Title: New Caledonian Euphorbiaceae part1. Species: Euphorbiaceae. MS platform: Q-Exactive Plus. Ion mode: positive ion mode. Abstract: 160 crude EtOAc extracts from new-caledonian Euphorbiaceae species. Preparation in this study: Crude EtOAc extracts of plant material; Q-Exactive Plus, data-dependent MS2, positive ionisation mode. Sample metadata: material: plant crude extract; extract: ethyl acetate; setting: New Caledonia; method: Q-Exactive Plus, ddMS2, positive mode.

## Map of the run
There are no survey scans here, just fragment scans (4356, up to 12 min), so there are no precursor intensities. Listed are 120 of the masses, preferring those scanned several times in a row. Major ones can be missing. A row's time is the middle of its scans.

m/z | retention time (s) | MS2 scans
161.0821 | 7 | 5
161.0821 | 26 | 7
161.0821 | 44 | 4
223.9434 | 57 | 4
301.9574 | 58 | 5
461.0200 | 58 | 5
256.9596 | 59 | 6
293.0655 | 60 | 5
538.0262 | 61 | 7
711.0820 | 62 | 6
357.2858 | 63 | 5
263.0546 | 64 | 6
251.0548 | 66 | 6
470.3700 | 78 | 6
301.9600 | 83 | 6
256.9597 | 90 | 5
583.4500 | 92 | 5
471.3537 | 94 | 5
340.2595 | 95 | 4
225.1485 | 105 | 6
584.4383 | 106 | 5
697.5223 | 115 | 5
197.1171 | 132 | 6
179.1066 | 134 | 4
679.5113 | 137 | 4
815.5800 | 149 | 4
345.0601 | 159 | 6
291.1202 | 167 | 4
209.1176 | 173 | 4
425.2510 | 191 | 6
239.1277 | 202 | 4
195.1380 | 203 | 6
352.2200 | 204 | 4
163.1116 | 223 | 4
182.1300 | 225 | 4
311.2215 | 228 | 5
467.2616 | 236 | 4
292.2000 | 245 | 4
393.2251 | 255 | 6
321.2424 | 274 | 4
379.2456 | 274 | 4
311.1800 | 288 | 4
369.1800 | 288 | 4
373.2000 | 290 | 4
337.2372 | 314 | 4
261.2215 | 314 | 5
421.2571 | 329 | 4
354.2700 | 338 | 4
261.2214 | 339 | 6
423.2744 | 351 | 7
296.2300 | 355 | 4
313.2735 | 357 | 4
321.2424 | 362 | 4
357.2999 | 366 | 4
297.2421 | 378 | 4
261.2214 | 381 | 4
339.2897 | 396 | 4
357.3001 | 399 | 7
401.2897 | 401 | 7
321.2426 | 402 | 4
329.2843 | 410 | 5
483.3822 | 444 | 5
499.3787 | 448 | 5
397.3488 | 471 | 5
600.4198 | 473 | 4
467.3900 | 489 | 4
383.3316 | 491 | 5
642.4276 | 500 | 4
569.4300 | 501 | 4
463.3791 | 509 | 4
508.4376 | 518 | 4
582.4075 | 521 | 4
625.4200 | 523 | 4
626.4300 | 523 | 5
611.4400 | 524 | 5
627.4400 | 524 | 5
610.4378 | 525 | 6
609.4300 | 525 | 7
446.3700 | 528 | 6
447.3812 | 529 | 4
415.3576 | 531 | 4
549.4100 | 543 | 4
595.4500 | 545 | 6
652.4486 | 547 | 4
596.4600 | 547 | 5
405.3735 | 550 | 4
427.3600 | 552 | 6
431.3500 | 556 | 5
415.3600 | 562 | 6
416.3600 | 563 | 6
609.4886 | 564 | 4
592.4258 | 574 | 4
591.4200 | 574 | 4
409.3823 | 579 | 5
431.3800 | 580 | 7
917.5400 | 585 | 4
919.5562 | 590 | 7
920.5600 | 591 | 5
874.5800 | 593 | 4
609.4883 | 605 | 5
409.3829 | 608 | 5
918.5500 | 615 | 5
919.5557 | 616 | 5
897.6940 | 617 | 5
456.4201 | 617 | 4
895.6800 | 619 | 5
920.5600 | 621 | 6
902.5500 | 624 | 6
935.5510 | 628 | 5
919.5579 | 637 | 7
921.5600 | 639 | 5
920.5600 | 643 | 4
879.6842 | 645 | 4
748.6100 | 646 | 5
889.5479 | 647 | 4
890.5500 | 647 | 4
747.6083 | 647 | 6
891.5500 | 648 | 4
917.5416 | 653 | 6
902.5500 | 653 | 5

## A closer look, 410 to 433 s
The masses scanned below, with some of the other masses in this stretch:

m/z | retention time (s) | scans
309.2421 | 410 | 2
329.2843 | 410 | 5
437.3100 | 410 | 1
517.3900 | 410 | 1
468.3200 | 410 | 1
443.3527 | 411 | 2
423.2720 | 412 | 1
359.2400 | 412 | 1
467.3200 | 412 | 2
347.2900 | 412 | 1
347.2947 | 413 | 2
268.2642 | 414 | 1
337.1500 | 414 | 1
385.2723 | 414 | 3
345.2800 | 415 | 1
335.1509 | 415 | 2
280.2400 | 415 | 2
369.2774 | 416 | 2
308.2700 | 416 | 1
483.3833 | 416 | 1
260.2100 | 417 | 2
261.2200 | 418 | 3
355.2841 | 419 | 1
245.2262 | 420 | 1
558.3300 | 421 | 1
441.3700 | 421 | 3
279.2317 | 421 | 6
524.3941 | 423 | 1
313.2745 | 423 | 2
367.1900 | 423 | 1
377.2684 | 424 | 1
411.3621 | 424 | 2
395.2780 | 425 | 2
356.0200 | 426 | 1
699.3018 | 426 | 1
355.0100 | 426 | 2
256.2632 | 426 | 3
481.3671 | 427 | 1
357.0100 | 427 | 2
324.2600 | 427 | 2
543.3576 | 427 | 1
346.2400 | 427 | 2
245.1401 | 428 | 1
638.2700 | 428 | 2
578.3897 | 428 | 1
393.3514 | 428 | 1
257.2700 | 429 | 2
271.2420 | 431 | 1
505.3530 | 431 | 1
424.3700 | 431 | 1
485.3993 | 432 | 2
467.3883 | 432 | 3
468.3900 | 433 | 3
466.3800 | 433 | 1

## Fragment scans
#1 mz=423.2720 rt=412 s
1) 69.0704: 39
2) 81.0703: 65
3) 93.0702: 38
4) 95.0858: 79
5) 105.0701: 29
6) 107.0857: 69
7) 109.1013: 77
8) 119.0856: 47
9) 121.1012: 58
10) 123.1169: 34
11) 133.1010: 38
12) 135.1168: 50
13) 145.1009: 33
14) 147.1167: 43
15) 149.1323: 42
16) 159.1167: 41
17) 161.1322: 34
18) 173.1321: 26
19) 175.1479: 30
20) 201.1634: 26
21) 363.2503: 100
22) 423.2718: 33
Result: Low-mass fragments fit 173.1321 C13H17+, 161.1322 C12H17+, 149.1323 C11H17+, 119.0856 C9H11+, 109.1013 C8H13+, 107.0857 C8H11+, 105.0701 C8H9+, 95.0858 C7H11+, 93.0702 C7H9+, 81.0703 C6H9+, 69.0704 C5H9+. No confident formula. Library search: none.

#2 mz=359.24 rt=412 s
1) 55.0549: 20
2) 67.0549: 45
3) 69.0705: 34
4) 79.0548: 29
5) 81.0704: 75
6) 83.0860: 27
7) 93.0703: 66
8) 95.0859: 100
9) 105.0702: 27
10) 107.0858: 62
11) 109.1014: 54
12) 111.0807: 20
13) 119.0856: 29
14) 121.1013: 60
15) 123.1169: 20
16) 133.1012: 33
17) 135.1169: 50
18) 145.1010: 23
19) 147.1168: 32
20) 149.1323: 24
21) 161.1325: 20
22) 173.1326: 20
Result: Low-mass fragments fit 173.1326 C13H17+, 161.1325 C12H17+, 149.1323 C11H17+, 119.0856 C9H11+, 109.1014 C8H13+, 107.0858 C8H11+, 105.0702 C8H9+, 95.0859 C7H11+, 93.0703 C7H9+, 83.0860 C6H11+, 81.0704 C6H9+, 79.0548 C6H7+, 69.0705 C5H9+, 67.0549 C5H7+, 55.0549 C4H7+. No confident formula. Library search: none.

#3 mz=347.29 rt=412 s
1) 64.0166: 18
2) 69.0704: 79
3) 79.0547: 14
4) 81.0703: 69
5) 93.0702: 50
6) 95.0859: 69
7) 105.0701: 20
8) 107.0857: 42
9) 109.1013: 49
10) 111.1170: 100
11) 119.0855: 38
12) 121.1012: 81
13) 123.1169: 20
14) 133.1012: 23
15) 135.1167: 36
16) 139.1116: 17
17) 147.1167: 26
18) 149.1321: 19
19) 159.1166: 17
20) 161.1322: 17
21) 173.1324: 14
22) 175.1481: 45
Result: Low-mass fragments fit 119.0855 C9H11+, 111.1170 C8H15+, 109.1013 C8H13+, 107.0857 C8H11+, 105.0701 C8H9+, 95.0859 C7H11+, 93.0702 C7H9+, 81.0703 C6H9+, 79.0547 C6H7+, 69.0704 C5H9+. No confident formula. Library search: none.

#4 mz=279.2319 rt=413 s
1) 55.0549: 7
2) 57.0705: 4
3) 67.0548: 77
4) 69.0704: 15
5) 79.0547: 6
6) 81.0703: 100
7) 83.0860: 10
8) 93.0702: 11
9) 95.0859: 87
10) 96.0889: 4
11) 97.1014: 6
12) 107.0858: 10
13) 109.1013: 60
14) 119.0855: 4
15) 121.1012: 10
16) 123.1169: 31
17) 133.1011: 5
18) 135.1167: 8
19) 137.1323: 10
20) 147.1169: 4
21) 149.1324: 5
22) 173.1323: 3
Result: [M+H-H2O]+ of FA 18:2;O, C18H32O3; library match, given at the level the spectrum supports. The places of the oxygens and of any double bond are not determined.
Assigned peaks: 55.0549 C4H7+ | 57.0705 C4H9+ | 67.0548 C5H7+ | 69.0704 C5H9+ | 79.0547 C6H7+ | 81.0703 C6H9+ (loss of C12H22O2) | 83.0860 C6H11+ (loss of C12H20O2) | 93.0702 C7H9+ (loss of C11H22O2) | 95.0859 C7H11+ (loss of C11H20O2) | 97.1014 C7H13+ (loss of C11H18O2) | 107.0858 C8H11+ (loss of C10H20O2) | 109.1013 C8H13+ (loss of C10H18O2) | 119.0855 C9H11+ (loss of C9H20O2) | 137.1323 C10H17+ (loss of C8H14O2) | 149.1324 C11H17+ (loss of C7H14O2)

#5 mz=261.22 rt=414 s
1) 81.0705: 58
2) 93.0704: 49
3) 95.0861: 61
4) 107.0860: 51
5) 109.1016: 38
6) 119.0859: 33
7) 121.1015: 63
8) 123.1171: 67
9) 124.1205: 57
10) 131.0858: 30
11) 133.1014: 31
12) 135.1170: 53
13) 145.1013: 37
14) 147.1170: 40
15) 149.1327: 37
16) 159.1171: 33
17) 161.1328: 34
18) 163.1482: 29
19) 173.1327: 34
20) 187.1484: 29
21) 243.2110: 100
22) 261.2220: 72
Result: [M+H-H2O]+ of FA 18:3, C18H30O2; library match, given at the level the spectrum supports.
Assigned peaks: 81.0705 C6H9+ (loss of C12H20O) | 93.0704 C7H9+ (loss of C11H20O) | 95.0861 C7H11+ (loss of C11H18O) | 107.0860 C8H11+ (loss of C10H18O) | 109.1016 C8H13+ (loss of C10H16O) | 119.0859 C9H11+ (loss of C9H18O) | 149.1327 C11H17+ (loss of C7H12O) | 161.1328 C12H17+ (loss of C6H12O) | 163.1482 C12H19+ (loss of C6H10O) | 173.1327 C13H17+ (loss of C5H12O) | 187.1484 C14H19+ (loss of C4H10O) | 243.2110 C18H27+ (loss of H2O) | 261.2220 C18H29O+ (precursor)

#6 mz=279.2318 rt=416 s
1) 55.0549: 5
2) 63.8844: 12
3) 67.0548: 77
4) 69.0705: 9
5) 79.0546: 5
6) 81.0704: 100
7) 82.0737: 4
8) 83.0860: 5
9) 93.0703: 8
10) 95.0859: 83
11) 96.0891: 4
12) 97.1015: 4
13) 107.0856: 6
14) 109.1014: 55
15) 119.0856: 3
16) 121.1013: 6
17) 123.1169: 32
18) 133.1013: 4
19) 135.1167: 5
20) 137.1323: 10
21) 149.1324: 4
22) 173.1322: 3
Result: [M+H]+ of FA 18:3, C18H30O2; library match, given at the level the spectrum supports. The chain is known only by its carbons and double bonds.
Assigned peaks: 55.0549 C4H7+ | 67.0548 C5H7+ | 69.0705 C5H9+ | 79.0546 C6H7+ | 81.0704 C6H9+ (loss of C12H22O2) | 83.0860 C6H11+ (loss of C12H20O2) | 93.0703 C7H9+ (loss of C11H22O2) | 95.0859 C7H11+ (loss of C11H20O2) | 97.1015 C7H13+ (loss of C11H18O2) | 107.0856 C8H11+ (loss of C10H20O2) | 109.1014 C8H13+ (loss of C10H18O2) | 119.0856 C9H11+ (loss of C9H20O2) | 137.1323 C10H17+ (loss of C8H14O2) | 149.1324 C11H17+ (loss of C7H14O2)

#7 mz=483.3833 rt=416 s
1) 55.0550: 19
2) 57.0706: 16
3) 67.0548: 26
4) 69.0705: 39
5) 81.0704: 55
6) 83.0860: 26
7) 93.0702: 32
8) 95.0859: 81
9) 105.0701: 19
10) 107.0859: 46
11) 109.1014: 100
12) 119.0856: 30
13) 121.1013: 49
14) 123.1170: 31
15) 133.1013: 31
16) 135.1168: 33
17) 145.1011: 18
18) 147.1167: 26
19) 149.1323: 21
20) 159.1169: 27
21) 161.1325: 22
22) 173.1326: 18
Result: Level 3: C32H50O3 | [M+H]+ | C12(COC(C)=O)CCC(C(=C)C)C1C1CCC3C4(C)CCC(=O)C(C)(C)C4CCC3(C)C1(C)CC2 or isomer.
Assigned peaks: 55.0550 C4H7+ | 57.0706 C4H9+ | 67.0548 C5H7+ | 69.0705 C5H9+ | 81.0704 C6H9+ | 83.0860 C6H11+ | 93.0702 C7H9+ | 95.0859 C7H11+ | 105.0701 C8H9+ | 107.0859 C8H11+ | 109.1014 C8H13+ | 119.0856 C9H11+ | 149.1323 C11H17+ | 161.1325 C12H17+ | 173.1326 C13H17+

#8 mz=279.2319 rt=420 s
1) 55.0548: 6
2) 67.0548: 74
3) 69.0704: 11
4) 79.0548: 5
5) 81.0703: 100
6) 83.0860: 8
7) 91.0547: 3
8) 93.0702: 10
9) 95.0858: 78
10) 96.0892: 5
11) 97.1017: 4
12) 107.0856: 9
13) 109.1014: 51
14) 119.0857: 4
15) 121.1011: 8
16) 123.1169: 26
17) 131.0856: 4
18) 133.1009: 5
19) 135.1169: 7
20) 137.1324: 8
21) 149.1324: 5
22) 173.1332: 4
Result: C18H32O3, seen as [M+H-H2O]+: FA 18:2;O. The places of the oxygens and of any double bond are not determined.
Assigned peaks: 55.0548 C4H7+ | 67.0548 C5H7+ | 69.0704 C5H9+ | 79.0548 C6H7+ | 81.0703 C6H9+ (loss of C12H22O2) | 83.0860 C6H11+ (loss of C12H20O2) | 91.0547 C7H7+ (loss of C11H24O2) | 93.0702 C7H9+ (loss of C11H22O2) | 95.0858 C7H11+ (loss of C11H20O2) | 97.1017 C7H13+ (loss of C11H18O2) | 107.0856 C8H11+ (loss of C10H20O2) | 109.1014 C8H13+ (loss of C10H18O2) | 119.0857 C9H11+ (loss of C9H20O2) | 137.1324 C10H17+ (loss of C8H14O2) | 149.1324 C11H17+ (loss of C7H14O2)

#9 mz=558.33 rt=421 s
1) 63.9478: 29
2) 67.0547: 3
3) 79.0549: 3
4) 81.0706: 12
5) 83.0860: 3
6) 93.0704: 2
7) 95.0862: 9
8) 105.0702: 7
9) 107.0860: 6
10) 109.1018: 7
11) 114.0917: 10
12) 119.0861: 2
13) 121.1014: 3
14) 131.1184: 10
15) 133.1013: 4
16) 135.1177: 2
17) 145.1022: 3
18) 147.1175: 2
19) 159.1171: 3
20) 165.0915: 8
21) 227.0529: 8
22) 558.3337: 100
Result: Low-mass fragments fit 131.1184 C6H15N2O+, 119.0861 C9H11+, 114.0917 C6H12NO+, 109.1018 C8H13+, 107.0860 C8H11+, 105.0702 C8H9+, 95.0862 C7H11+, 93.0704 C7H9+, 83.0860 C6H11+, 81.0706 C6H9+, 79.0549 C6H7+, 67.0547 C5H7+. No confident formula. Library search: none.

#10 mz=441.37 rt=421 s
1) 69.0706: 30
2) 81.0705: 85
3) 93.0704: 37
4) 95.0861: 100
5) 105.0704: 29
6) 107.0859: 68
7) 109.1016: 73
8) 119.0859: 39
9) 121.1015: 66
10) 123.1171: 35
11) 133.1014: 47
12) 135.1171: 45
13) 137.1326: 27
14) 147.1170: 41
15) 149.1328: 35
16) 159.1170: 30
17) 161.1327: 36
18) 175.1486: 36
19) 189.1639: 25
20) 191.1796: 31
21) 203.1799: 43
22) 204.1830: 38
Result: Tentative: 22-Hydoxy-2-hopen-1-one (C30H48O2, [M+H]+), CC(C)(O)C1CCC2(C)C1CCC1(C)C2CCC2C3(C)C(=O)C=CC(C)(C)C3CCC21C, or a close isomer.
Assigned peaks: 69.0706 C5H9+ | 81.0705 C6H9+ | 93.0704 C7H9+ | 95.0861 C7H11+ | 105.0704 C8H9+ | 107.0859 C8H11+ | 109.1016 C8H13+ | 119.0859 C9H11+ | 137.1326 C10H17+ | 149.1328 C11H17+ | 161.1327 C12H17+ | 175.1486 C13H19+ | 189.1639 C14H21+ | 191.1796 C14H23+ | 203.1799 C15H23+

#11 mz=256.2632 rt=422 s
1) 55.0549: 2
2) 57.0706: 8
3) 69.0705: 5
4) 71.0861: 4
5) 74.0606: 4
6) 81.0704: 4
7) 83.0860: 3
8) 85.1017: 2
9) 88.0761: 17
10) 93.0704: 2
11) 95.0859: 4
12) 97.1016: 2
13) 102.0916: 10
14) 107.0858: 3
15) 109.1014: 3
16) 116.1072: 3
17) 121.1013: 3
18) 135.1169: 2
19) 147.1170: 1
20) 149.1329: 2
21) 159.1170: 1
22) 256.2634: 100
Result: C16H33NO, seen as [M+H]+. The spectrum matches Palmitamide, CCCCCCCCCCCCCCCC(N)=O (MSI level 2). Shorthand FA 16:0 amide. Chain, branch and double-bond positions are not determined.
Assigned peaks: 55.0549 C4H7+ | 57.0706 C4H9+ (loss of C12H25NO) | 69.0705 C5H9+ (loss of C11H25NO) | 71.0861 C5H11+ (loss of C11H23NO) | 74.0606 C3H8NO+ (loss of C13H26) | 81.0704 C6H9+ | 83.0860 C6H11+ (loss of C10H23NO) | 85.1017 C6H13+ (loss of C10H21NO) | 88.0761 C4H10NO+ (loss of C12H24) | 93.0704 C7H9+ | 95.0859 C7H11+ | 97.1016 C7H13+ (loss of C9H21NO) | 102.0916 C5H12NO+ (loss of C11H22) | 107.0858 C8H11+ | 109.1014 C8H13+ | 116.1072 C6H14NO+ (loss of C10H20) | 256.2634 C16H34NO+ (precursor)

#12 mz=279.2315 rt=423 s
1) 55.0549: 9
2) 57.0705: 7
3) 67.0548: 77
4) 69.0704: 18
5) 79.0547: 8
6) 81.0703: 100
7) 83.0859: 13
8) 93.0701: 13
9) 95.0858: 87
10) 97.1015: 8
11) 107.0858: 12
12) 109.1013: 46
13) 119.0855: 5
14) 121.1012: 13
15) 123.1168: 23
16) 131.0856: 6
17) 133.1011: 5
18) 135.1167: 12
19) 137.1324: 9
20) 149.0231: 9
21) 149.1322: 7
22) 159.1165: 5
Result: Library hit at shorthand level: FA 18:2;O | C18H32O3 | [M+H-H2O]+. Only the carbons, unsaturation and extra oxygens of the chain are known.
Assigned peaks: 55.0549 C4H7+ | 57.0705 C4H9+ | 67.0548 C5H7+ | 69.0704 C5H9+ | 79.0547 C6H7+ | 81.0703 C6H9+ (loss of C12H22O2) | 83.0859 C6H11+ (loss of C12H20O2) | 93.0701 C7H9+ (loss of C11H22O2) | 95.0858 C7H11+ (loss of C11H20O2) | 97.1015 C7H13+ (loss of C11H18O2) | 107.0858 C8H11+ (loss of C10H20O2) | 109.1013 C8H13+ (loss of C10H18O2) | 119.0855 C9H11+ (loss of C9H20O2) | 137.1324 C10H17+ (loss of C8H14O2) | 149.1322 C11H17+ (loss of C7H14O2)

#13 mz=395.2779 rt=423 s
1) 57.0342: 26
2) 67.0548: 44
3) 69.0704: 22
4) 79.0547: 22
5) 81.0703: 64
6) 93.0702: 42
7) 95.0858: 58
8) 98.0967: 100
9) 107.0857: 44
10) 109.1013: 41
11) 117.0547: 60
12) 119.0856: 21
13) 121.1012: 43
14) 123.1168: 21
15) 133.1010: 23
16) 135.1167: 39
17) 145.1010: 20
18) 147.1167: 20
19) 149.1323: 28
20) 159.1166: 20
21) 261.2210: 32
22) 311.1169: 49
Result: Low-mass fragments fit 149.1323 C11H17+, 119.0856 C9H11+, 117.0547 C5H9O3+, 109.1013 C8H13+, 107.0857 C8H11+, 98.0967 C6H12N+, 95.0858 C7H11+, 93.0702 C7H9+, 81.0703 C6H9+, 79.0547 C6H7+, 69.0704 C5H9+, 67.0548 C5H7+, 57.0342 C3H5O+. No confident formula. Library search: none.

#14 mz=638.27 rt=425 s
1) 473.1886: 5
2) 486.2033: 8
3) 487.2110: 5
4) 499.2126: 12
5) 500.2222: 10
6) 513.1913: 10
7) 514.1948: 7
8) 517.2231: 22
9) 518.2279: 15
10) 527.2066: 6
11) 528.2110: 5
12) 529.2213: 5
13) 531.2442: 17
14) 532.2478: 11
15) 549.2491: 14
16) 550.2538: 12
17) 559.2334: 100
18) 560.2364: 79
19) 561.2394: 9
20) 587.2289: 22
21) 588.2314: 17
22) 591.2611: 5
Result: No confident formula. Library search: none.

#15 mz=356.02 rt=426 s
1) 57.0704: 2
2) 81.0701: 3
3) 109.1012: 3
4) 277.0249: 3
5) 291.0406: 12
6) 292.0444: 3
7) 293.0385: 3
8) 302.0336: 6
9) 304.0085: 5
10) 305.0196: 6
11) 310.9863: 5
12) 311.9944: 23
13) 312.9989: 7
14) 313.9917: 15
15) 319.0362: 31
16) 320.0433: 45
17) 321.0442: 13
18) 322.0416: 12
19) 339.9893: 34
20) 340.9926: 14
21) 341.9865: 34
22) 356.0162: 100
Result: Low-mass fragments fit 109.1012 C8H13+, 81.0701 C6H9+, 57.0704 C4H9+. No confident formula. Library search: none.

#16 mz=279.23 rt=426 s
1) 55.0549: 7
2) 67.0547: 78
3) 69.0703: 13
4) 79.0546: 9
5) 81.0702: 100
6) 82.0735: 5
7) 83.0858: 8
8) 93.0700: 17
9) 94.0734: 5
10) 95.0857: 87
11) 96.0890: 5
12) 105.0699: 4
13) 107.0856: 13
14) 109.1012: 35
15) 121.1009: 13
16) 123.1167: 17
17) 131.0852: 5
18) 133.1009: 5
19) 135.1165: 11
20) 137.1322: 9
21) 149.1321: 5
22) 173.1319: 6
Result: Lipid FA 18:2;O (C18H32O3, [M+H-H2O]+), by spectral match.
Assigned peaks: 55.0549 C4H7+ | 67.0547 C5H7+ | 69.0703 C5H9+ | 79.0546 C6H7+ | 81.0702 C6H9+ (loss of C12H22O2) | 83.0858 C6H11+ (loss of C12H20O2) | 93.0700 C7H9+ (loss of C11H22O2) | 95.0857 C7H11+ (loss of C11H20O2) | 105.0699 C8H9+ (loss of C10H22O2) | 107.0856 C8H11+ (loss of C10H20O2) | 109.1012 C8H13+ (loss of C10H18O2) | 137.1322 C10H17+ (loss of C8H14O2) | 149.1321 C11H17+ (loss of C7H14O2)

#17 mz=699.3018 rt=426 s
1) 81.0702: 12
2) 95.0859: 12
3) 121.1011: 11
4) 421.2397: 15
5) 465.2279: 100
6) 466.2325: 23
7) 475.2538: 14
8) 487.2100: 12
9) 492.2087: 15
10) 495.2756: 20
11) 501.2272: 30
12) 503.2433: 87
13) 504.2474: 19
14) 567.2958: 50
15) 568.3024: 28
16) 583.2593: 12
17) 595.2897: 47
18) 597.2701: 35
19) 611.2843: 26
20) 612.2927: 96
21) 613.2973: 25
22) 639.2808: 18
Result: Low-mass fragments fit 95.0859 C7H11+, 81.0702 C6H9+. No confident formula. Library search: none.

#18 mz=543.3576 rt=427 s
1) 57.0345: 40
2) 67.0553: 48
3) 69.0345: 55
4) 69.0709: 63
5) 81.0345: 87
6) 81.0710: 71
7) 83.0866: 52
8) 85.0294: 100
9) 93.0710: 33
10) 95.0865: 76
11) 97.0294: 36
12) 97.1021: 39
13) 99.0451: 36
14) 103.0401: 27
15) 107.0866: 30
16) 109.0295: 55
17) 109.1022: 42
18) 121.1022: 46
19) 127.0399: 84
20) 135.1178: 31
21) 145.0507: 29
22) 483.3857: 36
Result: Low-mass fragments fit 127.0399 C6H7O3+, 109.1022 C8H13+, 109.0295 C6H5O2+, 107.0866 C8H11+, 103.0401 C4H7O3+, 99.0451 C5H7O2+, 97.1021 C7H13+, 97.0294 C5H5O2+, 95.0865 C7H11+, 93.0710 C7H9+, 85.0294 C4H5O2+, 83.0866 C6H11+, 81.0710 C6H9+, 81.0345 C5H5O+, 69.0709 C5H9+, 69.0345 C4H5O+, 67.0553 C5H7+, 57.0345 C3H5O+. No confident formula. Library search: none.

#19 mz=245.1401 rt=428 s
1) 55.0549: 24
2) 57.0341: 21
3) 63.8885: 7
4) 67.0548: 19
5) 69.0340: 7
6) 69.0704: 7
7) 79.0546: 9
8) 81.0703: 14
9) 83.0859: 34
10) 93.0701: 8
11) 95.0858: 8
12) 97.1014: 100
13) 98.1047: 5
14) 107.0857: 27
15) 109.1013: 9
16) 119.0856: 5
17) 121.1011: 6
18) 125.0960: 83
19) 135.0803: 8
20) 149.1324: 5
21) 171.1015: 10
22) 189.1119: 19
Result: Low-mass fragments fit 149.1324 C11H17+, 109.1013 C8H13+, 107.0857 C8H11+, 97.1014 C7H13+, 95.0858 C7H11+, 93.0701 C7H9+, 83.0859 C6H11+, 81.0703 C6H9+, 79.0546 C6H7+, 69.0704 C5H9+, 69.0340 C4H5O+, 67.0548 C5H7+, 57.0341 C3H5O+, 55.0549 C4H7+. No confident formula. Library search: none.

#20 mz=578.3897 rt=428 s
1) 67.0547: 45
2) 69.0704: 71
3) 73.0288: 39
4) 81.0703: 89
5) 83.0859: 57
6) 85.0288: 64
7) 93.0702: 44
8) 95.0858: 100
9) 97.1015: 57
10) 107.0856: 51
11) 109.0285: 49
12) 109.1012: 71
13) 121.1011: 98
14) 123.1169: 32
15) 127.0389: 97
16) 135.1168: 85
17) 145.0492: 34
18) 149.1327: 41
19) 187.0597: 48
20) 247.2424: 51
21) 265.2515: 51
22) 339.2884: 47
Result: Low-mass fragments fit 149.1327 C11H17+, 109.1012 C8H13+, 107.0856 C8H11+, 97.1015 C7H13+, 95.0858 C7H11+, 93.0702 C7H9+, 85.0288 C4H5O2+, 83.0859 C6H11+, 81.0703 C6H9+, 73.0288 C3H5O2+, 69.0704 C5H9+, 67.0547 C5H7+. No confident formula. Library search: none.

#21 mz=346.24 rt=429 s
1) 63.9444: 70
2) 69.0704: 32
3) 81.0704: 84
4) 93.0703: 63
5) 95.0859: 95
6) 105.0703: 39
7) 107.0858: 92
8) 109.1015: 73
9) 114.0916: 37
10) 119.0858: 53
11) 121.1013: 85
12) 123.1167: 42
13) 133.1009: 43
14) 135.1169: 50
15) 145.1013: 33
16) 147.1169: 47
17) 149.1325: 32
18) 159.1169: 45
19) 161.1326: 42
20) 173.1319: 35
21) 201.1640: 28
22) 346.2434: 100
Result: Low-mass fragments fit 161.1326 C12H17+, 119.0858 C9H11+, 109.1015 C8H13+, 107.0858 C8H11+, 105.0703 C8H9+, 95.0859 C7H11+, 93.0703 C7H9+, 81.0704 C6H9+, 69.0704 C5H9+. No confident formula. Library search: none.

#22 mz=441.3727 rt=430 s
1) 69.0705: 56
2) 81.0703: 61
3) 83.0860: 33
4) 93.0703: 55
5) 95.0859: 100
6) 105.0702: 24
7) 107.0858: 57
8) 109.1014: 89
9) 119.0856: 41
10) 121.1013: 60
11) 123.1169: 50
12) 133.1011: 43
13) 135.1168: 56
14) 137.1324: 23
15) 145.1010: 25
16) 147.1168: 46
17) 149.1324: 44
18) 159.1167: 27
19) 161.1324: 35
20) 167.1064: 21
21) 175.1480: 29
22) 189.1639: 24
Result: C30H52O4, seen as [M+H-2H2O]+. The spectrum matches Protopanaxatriol, CC(C)=CCCC(C)(O)C1CCC2(C)C1C(O)CC1C3(C)CCC(O)C(C)(C)C3C(O)CC12C (MSI level 2).
Assigned peaks: 69.0705 C5H9+ from *CC=C(C)C | 81.0703 C6H9+ | 83.0860 C6H11+ from *CCC=C(C)C | 93.0703 C7H9+ | 95.0859 C7H11+ | 105.0702 C8H9+ | 107.0858 C8H11+ | 109.1014 C8H13+ | 119.0856 C9H11+ | 149.1324 C11H17+ | 161.1324 C12H17+ | 175.1480 C13H19+ | 189.1639 C14H21+

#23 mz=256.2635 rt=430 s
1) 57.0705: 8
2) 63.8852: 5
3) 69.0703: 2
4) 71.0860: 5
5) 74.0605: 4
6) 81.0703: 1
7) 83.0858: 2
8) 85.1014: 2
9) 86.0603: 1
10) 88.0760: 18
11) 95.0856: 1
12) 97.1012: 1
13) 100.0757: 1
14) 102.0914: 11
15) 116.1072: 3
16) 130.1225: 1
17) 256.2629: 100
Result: Neutral formula C16H33NO ([M+H]+); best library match Palmitamide, SMILES C(CCCCCCCCCC)CCCCC(N)=O. Shorthand FA 16:0 amide. Branching and double-bond position are not determined by this spectrum.
Assigned peaks: 57.0705 C4H9+ (loss of C12H25NO) | 69.0703 C5H9+ (loss of C11H25NO) | 71.0860 C5H11+ (loss of C11H23NO) | 74.0605 C3H8NO+ (loss of C13H26) | 81.0703 C6H9+ | 83.0858 C6H11+ (loss of C10H23NO) | 85.1014 C6H13+ (loss of C10H21NO) | 86.0603 C4H8NO+ (loss of C12H26) | 88.0760 C4H10NO+ (loss of C12H24) | 95.0856 C7H11+ | 97.1012 C7H13+ (loss of C9H21NO) | 100.0757 C5H10NO+ (loss of C11H24) | 102.0914 C5H12NO+ (loss of C11H22) | 116.1072 C6H14NO+ (loss of C10H20) | 130.1225 C7H16NO+ (loss of C9H18) | 256.2629 C16H34NO+ (precursor)

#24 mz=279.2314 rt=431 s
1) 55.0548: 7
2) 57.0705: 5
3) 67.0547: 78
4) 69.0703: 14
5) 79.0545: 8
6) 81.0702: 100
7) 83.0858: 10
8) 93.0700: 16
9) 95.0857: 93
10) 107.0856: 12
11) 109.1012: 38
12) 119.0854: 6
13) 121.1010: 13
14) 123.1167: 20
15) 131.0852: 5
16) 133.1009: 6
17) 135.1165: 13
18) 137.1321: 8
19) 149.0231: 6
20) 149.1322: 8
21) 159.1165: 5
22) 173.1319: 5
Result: C18H32O3, seen as [M+H-H2O]+: FA 18:2;O.
Assigned peaks: 55.0548 C4H7+ | 57.0705 C4H9+ | 67.0547 C5H7+ | 69.0703 C5H9+ | 79.0545 C6H7+ | 81.0702 C6H9+ (loss of C12H22O2) | 83.0858 C6H11+ (loss of C12H20O2) | 93.0700 C7H9+ (loss of C11H22O2) | 95.0857 C7H11+ (loss of C11H20O2) | 107.0856 C8H11+ (loss of C10H20O2) | 109.1012 C8H13+ (loss of C10H18O2) | 119.0854 C9H11+ (loss of C9H20O2) | 137.1321 C10H17+ (loss of C8H14O2) | 149.1322 C11H17+ (loss of C7H14O2)

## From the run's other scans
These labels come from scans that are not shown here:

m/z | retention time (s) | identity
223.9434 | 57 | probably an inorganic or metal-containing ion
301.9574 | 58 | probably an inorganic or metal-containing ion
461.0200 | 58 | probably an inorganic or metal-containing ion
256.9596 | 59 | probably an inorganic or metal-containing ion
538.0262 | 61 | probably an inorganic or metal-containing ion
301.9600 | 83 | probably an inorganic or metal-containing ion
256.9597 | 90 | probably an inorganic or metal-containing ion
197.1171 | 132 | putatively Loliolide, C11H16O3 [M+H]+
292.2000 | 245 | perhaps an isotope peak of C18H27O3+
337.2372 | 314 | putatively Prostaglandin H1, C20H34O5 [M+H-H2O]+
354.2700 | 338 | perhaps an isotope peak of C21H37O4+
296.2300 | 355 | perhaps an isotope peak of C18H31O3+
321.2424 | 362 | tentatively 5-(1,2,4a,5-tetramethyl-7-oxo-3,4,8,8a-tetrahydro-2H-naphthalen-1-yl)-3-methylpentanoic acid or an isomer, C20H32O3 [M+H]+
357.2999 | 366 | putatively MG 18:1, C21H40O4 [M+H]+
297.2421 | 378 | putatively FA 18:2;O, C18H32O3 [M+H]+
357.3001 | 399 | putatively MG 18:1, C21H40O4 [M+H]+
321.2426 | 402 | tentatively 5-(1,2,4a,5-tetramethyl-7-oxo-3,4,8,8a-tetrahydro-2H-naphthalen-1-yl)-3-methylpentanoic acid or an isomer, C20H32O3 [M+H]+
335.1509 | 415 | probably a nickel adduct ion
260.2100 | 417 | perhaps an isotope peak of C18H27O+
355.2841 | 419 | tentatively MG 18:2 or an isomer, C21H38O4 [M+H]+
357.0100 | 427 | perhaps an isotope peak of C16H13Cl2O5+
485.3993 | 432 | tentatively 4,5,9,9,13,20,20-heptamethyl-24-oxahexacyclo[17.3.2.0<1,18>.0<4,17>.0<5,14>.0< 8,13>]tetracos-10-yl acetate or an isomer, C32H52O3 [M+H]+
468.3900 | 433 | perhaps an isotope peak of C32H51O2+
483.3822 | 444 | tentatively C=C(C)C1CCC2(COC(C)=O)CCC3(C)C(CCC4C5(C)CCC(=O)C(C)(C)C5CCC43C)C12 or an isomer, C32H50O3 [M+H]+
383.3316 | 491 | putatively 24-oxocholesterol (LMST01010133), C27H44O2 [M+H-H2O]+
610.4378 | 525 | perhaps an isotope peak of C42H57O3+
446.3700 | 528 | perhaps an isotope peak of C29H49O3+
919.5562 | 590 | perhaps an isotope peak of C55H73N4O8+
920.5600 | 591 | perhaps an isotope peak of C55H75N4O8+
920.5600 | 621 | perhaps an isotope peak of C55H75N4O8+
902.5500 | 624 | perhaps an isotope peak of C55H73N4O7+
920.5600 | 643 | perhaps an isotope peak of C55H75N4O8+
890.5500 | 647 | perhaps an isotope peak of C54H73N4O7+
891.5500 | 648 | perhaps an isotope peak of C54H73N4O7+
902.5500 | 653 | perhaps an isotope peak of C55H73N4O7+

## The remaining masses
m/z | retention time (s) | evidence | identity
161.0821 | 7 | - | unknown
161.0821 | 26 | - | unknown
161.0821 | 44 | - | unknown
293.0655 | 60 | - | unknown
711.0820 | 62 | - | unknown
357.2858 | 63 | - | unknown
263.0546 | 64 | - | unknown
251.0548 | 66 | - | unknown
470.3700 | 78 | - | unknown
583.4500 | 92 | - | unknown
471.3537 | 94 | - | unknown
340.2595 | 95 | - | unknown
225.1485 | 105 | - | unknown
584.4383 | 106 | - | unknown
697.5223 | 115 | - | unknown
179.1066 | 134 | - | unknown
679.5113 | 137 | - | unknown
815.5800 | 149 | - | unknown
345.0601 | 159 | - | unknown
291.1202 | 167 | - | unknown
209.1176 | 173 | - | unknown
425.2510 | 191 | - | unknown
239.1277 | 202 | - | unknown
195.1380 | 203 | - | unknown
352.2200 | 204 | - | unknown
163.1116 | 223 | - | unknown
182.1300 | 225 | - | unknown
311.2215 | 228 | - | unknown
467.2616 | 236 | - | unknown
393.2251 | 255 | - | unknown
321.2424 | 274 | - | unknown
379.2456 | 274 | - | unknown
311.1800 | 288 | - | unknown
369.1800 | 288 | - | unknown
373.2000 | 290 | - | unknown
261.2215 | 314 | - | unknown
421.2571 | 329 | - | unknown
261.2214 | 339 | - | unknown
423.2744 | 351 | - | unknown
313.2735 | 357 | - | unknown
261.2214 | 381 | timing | probably [M+H-2H2O]+ of the molecule that gives 297.2421 (putatively FA 18:2;O)
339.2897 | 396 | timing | probably [M+H-H2O]+ of the molecule that gives 357.3001 (putatively MG 18:1)
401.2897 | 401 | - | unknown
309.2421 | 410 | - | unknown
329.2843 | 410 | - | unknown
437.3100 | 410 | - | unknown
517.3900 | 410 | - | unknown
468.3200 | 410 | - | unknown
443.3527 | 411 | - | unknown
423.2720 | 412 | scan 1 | unknown
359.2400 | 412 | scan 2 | unknown
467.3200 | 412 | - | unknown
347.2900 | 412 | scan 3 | unknown
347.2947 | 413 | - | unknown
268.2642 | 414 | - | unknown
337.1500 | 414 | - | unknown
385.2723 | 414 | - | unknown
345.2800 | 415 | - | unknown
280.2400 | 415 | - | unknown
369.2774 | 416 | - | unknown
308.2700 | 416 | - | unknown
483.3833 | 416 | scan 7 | tentatively C=C(C)C1CCC2(COC(C)=O)CCC3(C)C(CCC4C5(C)CCC(=O)C(C)(C)C5CCC43C)C12 or an isomer, C32H50O3 [M+H]+
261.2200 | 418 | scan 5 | putatively FA 18:3, C18H30O2 [M+H-H2O]+
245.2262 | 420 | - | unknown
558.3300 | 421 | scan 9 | unknown
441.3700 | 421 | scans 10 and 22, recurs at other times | putatively Protopanaxatriol, C30H52O4 [M+H-2H2O]+ (perhaps background, or a peak's tail)
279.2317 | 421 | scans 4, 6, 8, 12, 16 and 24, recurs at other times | putatively FA 18:2;O, C18H32O3 [M+H-H2O]+ (perhaps background, or a peak's tail)
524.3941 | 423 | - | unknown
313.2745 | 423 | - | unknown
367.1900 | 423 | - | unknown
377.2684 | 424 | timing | probably [M+Na]+ of the molecule that gives 355.2841 (tentatively MG 18:2 or an isomer)
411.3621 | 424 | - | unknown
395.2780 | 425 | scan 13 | unknown
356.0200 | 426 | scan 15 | unknown
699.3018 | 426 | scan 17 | unknown
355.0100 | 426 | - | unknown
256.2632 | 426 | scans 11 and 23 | putatively Palmitamide or an isomer, C16H33NO [M+H]+, usually a lab contaminant
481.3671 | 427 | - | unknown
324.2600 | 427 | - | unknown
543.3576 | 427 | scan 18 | unknown
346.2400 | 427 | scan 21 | unknown
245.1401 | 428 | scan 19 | unknown
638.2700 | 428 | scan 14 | unknown
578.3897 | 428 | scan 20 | unknown
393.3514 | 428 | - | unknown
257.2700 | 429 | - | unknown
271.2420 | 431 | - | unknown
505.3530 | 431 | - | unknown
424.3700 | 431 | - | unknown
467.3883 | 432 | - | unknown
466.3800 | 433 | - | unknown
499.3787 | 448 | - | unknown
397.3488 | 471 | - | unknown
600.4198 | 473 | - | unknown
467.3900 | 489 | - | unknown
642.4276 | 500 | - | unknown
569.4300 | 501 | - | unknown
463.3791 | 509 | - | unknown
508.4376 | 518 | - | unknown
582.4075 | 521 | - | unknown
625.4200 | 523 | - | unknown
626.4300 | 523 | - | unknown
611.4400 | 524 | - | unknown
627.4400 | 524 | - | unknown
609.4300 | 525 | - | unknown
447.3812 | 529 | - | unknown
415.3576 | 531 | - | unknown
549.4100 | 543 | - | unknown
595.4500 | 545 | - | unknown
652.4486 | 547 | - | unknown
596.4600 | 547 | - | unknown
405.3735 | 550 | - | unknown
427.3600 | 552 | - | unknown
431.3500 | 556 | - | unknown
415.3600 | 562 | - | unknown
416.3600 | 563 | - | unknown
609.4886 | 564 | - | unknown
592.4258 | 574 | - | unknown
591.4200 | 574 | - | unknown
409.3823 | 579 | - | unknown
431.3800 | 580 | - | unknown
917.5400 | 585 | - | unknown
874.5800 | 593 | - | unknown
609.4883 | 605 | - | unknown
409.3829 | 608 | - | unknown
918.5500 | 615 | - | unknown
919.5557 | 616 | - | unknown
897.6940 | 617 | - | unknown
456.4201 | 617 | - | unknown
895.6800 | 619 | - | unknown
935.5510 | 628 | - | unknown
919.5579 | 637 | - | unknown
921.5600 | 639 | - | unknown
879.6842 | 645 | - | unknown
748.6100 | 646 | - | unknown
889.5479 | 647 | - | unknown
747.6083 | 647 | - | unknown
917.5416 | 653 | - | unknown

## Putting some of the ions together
- At 378 s, 2 masses probably come from one molecule, putatively FA 18:2;O (C18H32O3): 297.2421 [M+H]+ and 261.2214 [M+H-2H2O]+.
- At 399 s, 2 masses probably come from one molecule, putatively MG 18:1 (C21H40O4): 357.3001 [M+H]+ and 339.2897 [M+H-H2O]+.
- At 419 s, 2 masses probably come from one molecule, tentatively MG 18:2 or an isomer (C21H38O4): 355.2841 [M+H]+ and 377.2684 [M+Na]+.